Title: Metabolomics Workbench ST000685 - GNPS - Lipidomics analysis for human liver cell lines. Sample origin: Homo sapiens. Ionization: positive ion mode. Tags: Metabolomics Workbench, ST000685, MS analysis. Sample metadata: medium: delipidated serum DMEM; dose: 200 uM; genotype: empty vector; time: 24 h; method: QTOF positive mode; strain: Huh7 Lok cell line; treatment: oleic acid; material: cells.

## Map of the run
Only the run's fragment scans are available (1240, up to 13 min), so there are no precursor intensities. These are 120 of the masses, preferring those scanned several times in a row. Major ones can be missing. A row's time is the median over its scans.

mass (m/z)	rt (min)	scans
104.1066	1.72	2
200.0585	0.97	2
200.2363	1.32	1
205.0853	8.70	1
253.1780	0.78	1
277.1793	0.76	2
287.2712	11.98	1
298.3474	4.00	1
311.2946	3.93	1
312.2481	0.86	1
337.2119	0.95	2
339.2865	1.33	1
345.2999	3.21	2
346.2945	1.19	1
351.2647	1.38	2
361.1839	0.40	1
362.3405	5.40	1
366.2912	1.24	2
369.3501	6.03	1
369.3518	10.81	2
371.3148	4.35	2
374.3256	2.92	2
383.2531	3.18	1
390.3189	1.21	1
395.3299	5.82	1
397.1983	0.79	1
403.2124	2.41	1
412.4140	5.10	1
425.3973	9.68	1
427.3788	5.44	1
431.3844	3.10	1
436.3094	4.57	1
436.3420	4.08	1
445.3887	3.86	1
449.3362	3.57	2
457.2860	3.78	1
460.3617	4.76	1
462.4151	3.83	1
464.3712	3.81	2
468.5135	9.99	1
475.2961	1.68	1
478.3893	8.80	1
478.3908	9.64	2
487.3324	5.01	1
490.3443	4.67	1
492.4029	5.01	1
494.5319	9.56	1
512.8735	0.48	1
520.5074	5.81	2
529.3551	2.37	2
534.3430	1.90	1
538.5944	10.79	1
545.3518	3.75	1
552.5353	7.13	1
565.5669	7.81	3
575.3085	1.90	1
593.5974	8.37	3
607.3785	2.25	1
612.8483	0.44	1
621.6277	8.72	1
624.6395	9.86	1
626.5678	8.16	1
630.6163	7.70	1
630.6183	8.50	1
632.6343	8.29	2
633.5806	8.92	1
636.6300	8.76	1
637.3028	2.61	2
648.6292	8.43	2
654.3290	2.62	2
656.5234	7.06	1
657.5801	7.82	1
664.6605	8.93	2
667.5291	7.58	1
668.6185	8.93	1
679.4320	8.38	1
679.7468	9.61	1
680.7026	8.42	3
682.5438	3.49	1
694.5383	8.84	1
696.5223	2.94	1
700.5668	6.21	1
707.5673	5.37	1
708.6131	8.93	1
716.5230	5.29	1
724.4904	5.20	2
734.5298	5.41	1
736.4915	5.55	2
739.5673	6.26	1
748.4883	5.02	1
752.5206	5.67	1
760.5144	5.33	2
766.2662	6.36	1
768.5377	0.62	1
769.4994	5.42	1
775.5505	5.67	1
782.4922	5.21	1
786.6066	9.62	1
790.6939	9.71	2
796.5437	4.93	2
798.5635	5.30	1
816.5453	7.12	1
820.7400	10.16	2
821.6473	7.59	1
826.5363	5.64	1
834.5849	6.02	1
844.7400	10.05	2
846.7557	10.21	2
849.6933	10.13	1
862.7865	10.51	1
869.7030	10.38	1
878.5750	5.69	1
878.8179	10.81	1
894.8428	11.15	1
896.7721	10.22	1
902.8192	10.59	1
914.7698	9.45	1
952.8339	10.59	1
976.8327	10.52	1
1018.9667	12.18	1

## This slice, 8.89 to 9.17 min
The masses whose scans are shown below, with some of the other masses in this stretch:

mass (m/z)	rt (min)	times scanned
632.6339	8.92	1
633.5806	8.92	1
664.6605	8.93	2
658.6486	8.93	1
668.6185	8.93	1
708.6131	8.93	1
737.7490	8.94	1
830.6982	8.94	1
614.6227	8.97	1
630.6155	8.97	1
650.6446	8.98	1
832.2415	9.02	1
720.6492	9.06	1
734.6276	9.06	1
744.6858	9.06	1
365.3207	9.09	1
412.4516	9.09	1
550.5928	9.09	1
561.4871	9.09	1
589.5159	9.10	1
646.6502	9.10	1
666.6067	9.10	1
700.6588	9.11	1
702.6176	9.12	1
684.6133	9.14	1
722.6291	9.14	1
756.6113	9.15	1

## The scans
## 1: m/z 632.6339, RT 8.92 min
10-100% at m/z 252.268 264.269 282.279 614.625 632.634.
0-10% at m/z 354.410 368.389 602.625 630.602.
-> Composition C42H82NO2+; not identified further. Confidence 1.00. Likely class: Sphingolipids.
Assigned peaks:
  m/z 632.634 C42H82NO2+ (precursor)
  m/z 614.625 C42H80NO+ (loss of H2O)
  m/z 602.625 C41H80NO+ (loss of CH2O)
  m/z 368.389 C24H50NO+
  m/z 282.279 C18H36NO+
  m/z 264.269 C18H34N+
  m/z 252.268 C17H34N+

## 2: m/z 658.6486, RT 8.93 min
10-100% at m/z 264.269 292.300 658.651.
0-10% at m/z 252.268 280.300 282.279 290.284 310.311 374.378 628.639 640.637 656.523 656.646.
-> [M+H-H2O]+ of Cer 44:2;O2, C44H85NO3 (rule-based lipid annotation).
Assigned peaks:
  m/z 640.637 C44H82NO+ (loss of H2O)
  m/z 628.639 C43H82NO+ (loss of CH2O)
  m/z 310.311 C20H40NO+
  m/z 292.300 C20H38N+
  m/z 290.284 C20H36N+
  m/z 282.279 C18H36NO+
  m/z 280.300 C19H38N+
  m/z 264.269 C18H34N+
  m/z 252.268 C17H34N+

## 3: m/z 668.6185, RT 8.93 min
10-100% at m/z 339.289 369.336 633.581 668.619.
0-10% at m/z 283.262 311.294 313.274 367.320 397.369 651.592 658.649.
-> DG 18:1_20:0, C41H78O5, [M+NH4]+; diacylglycerol by its class-specific fragments.
Assigned peaks:
  m/z 668.619 C41H82NO5+ (precursor)
  m/z 651.592 C41H79O5+ (loss of NH3)
  m/z 633.581 C41H77O4+ (loss of H2O + NH3)
  m/z 369.336 C23H45O3+
  m/z 339.289 C21H39O3+

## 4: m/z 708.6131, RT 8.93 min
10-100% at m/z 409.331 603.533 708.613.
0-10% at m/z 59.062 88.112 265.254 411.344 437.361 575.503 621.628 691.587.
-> [M+NH4]+ of TG 40:2, C43H78O6 (rule-based lipid annotation).
Assigned peaks:
  m/z 708.613 C43H82NO6+ (precursor)
  m/z 603.533 C39H71O4+
  m/z 437.361 C27H49O4+
  m/z 409.331 C25H45O4+

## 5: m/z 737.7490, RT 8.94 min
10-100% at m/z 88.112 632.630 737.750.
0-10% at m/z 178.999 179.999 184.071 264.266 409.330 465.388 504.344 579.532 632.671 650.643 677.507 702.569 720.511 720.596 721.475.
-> Fragments with one fitting formula: 88.112 C5H14N+. Formula candidates: C47H97N2O3+, score 0.21. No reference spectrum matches.

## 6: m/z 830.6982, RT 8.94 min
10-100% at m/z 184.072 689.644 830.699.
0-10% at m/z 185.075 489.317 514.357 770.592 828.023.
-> Level 3: PC O-40:1 | C48H96NO7P | [M+H]+.
Assigned peaks:
  m/z 830.699 C48H97NO7P+ (precursor)
  m/z 689.644 C45H85O4+
  m/z 184.072 C5H15NO4P+

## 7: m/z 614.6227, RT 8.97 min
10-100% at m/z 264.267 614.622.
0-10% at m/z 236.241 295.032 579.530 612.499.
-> Tentative composition C42H80NO+. Another ion of the same compound would help confirm this. Confidence 0.85.
Assigned peaks:
  m/z 614.622 C42H80NO+ (precursor)
  m/z 264.267 C18H34N+

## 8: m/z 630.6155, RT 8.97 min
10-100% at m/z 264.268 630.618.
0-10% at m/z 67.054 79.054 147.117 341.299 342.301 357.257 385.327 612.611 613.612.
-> ceramide; Cer 18:1;O2/24:1; C42H81NO3; [M+H-H2O]+. Double-bond positions are not determined.
Assigned peaks:
  m/z 630.618 C42H80NO2+ (precursor)
  m/z 612.611 C42H78NO+ (loss of H2O)
  m/z 264.268 C18H34N+
  m/z 147.117 C11H15+
  m/z 79.054 C6H7+
  m/z 67.054 C5H7+

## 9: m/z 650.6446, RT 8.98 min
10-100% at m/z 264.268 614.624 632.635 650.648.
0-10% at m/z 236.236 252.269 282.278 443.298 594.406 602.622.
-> The fragments point to ceramide: Cer 18:1;O2/24:0, C42H83NO3, [M+H]+. Double-bond positions are not determined.
Assigned peaks:
  m/z 650.648 C42H84NO3+ (precursor)
  m/z 632.635 C42H82NO2+ (loss of H2O)
  m/z 614.624 C42H80NO+ (loss of 2 H2O)
  m/z 282.278 C18H36NO+
  m/z 264.268 C18H34N+
  m/z 252.269 C17H34N+

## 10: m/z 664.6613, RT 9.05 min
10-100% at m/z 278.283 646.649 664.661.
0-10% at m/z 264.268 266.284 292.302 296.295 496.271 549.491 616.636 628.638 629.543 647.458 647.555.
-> C43H86NO3+; most likely C43H85NO3 as [M+H]+. No structure assigned. Confidence 0.98. Likely class: Sphingolipids.
Assigned peaks:
  m/z 664.661 C43H86NO3+ (precursor)
  m/z 646.649 C43H84NO2+ (loss of H2O)
  m/z 628.638 C43H82NO+ (loss of 2 H2O)
  m/z 296.295 C19H38NO+
  m/z 278.283 C19H36N+
  m/z 266.284 C18H36N+
  m/z 264.268 C18H34N+

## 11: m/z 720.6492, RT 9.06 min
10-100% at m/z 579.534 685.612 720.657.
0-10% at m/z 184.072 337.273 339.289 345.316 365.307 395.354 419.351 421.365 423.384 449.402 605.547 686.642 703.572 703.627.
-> Neutral losses: H2O + NH3 to 685.612. Formula candidates: C45H86NO5+, score 0.66. Top candidate: [M+NH4]+ of C45H82O5. If C45H86NO5+: assigned product ions: 703.627 C45H83O5+, 685.612 C45H81O4+, 605.547 C39H73O4+, 579.534 C37H71O4+, 449.402 C29H53O3+, 423.384 C27H51O3+, 421.365 C27H49O3+, 339.289 C21H39O3+, 337.273 C21H37O3+. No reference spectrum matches. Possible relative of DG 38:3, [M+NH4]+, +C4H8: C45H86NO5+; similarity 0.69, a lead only.

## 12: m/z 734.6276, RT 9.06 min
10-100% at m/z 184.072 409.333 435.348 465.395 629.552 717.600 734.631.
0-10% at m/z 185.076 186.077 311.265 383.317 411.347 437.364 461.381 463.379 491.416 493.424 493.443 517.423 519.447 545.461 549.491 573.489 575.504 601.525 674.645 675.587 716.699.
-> triacylglycerol; TG 42:3; C45H80O6; [M+NH4]+.
Assigned peaks:
  m/z 734.631 C45H84NO6+ (precursor)
  m/z 717.600 C45H81O6+ (loss of NH3)
  m/z 629.552 C41H73O4+
  m/z 575.504 C37H67O4+
  m/z 573.489 C37H65O4+
  m/z 517.423 C33H57O4+
  m/z 493.424 C31H57O4+
  m/z 465.395 C29H53O4+
  m/z 463.379 C29H51O4+
  m/z 461.381 C26H53O6+
  m/z 437.364 C27H49O4+
  m/z 435.348 C27H47O4+
  m/z 411.347 C25H47O4+
  m/z 409.333 C25H45O4+

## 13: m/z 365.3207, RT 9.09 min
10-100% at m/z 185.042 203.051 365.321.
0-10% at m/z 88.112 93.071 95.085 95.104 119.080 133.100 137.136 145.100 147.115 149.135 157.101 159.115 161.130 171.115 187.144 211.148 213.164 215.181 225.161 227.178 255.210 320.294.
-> Tentative composition C27H41+. Another ion of the same compound would help confirm this.

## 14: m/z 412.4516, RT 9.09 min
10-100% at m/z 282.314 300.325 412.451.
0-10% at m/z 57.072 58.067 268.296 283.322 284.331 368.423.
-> C27H58NO+; most likely C27H58NO as [M]+. No structure assigned. Confidence 0.92. Likely class: Organonitrogen compounds.
Assigned peaks:
  m/z 412.451 C27H58NO+ (precursor)
  m/z 300.325 C19H42NO+
  m/z 284.331 C19H42N+
  m/z 282.314 C19H40N+

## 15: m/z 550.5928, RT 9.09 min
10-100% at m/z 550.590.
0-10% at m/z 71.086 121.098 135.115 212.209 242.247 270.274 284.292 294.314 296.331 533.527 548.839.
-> Tentative composition C37H76NO+.

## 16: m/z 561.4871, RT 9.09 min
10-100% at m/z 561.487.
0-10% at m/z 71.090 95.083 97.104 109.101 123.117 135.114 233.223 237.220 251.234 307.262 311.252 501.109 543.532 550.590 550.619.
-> Tentative composition C36H65O4+. This scan alone may not settle the call.

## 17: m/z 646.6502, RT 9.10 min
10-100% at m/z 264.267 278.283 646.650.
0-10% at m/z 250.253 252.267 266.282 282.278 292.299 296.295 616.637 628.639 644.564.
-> Composition C43H84NO2+; not identified further. Confidence 0.99. Likely class: Sphingolipids.
Assigned peaks:
  m/z 646.650 C43H84NO2+ (precursor)
  m/z 628.639 C43H82NO+ (loss of H2O)
  m/z 616.637 C42H82NO+ (loss of CH2O)
  m/z 296.295 C19H38NO+
  m/z 292.299 C20H38N+
  m/z 282.278 C18H36NO+
  m/z 278.283 C19H36N+
  m/z 266.282 C18H36N+
  m/z 264.267 C18H34N+
  m/z 252.267 C17H34N+
  m/z 250.253 C17H32N+

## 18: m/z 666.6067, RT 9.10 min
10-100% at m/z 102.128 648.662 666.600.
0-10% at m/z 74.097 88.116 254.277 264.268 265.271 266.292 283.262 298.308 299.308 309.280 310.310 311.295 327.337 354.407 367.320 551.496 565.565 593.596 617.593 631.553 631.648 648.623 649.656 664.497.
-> Tentative composition C41H80NO5+. This scan alone may not settle the call.

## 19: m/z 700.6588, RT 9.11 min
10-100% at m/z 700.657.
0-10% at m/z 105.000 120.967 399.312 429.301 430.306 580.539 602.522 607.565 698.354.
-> Composition C44H87NNaO3+; not identified further. Another ion of the same compound would help confirm this.

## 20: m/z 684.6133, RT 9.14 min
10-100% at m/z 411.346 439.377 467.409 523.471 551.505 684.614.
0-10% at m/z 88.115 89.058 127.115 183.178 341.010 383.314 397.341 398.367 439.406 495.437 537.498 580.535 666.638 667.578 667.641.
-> [M+NH4]+ of TG 38:0, C41H78O6 (rule-based lipid annotation). Sum composition; the individual chains are not resolved.
Assigned peaks:
  m/z 684.614 C41H82NO6+ (precursor)
  m/z 551.505 C35H67O4+
  m/z 537.498 C38H65O+
  m/z 523.471 C33H63O4+
  m/z 495.437 C31H59O4+
  m/z 467.409 C29H55O4+
  m/z 439.377 C27H51O4+
  m/z 411.346 C25H47O4+
  m/z 383.314 C23H43O4+

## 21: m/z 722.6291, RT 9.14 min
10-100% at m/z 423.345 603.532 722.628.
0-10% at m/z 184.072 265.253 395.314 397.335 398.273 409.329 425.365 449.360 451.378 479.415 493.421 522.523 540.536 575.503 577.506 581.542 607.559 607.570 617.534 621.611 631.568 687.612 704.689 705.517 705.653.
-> Lipid: TG 41:2 (C44H80O6, [M+NH4]+).
Assigned peaks:
  m/z 722.628 C44H84NO6+ (precursor)
  m/z 631.568 C41H75O4+ (loss of C3H9NO2)
  m/z 603.532 C39H71O4+
  m/z 575.503 C37H67O4+
  m/z 540.536 C34H70NO3+
  m/z 522.523 C34H68NO2+
  m/z 493.421 C31H57O4+
  m/z 451.378 C28H51O4+
  m/z 449.360 C28H49O4+
  m/z 425.365 C26H49O4+
  m/z 423.345 C26H47O4+
  m/z 409.329 C25H45O4+
  m/z 395.314 C24H43O4+

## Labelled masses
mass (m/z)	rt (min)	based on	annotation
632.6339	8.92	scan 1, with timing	probably [M+H-H2O]+ of the molecule that gives 650.6446 (Cer 18:1;O2/24:0)
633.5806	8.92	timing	probably [M+H-H2O]+ of the molecule that gives 668.6185 (DG 18:1_20:0)
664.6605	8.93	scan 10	probably C43H85NO3 [M+H]+
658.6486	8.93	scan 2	Cer 44:2;O2, C44H85NO3 [M+H-H2O]+
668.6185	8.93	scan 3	DG 18:1_20:0, C41H78O5 [M+NH4]+
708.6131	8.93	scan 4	TG 40:2, C43H78O6 [M+NH4]+
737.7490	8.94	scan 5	unassigned
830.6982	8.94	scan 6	PC O-40:1, C48H96NO7P [M+H]+
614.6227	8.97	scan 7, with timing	probably [M+H-2H2O]+ of the molecule that gives 650.6446 (Cer 18:1;O2/24:0)
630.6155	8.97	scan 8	Cer 18:1;O2/24:1, C42H81NO3 [M+H-H2O]+
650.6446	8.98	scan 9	Cer 18:1;O2/24:0, C42H83NO3 [M+H]+
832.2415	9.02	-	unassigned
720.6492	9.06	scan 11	unassigned
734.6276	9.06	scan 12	TG 42:3, C45H80O6 [M+NH4]+
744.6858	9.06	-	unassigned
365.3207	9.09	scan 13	tentatively C27H41+
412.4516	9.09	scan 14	probably C27H58NO [M]+
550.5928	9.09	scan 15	tentatively C37H76NO+
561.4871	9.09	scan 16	tentatively C36H65O4+
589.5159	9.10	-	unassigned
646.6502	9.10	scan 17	C43H84NO2+
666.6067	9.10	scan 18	tentatively C41H80NO5+
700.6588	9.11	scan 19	probably C44H87NNaO3+
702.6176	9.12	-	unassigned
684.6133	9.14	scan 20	TG 38:0, C41H78O6 [M+NH4]+
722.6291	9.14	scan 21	TG 41:2, C44H80O6 [M+NH4]+
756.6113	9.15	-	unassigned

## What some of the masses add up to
- At 8.93 min, 2 masses probably come from one molecule, DG 18:1_20:0 (C41H78O5): 668.6185 [M+NH4]+ and 633.5806 [M+H-H2O]+.
- At 8.98 min, 3 masses probably come from one molecule, Cer 18:1;O2/24:0 (C42H83NO3): 650.6446 [M+H]+, 632.6339 [M+H-H2O]+ and 614.6227 [M+H-2H2O]+.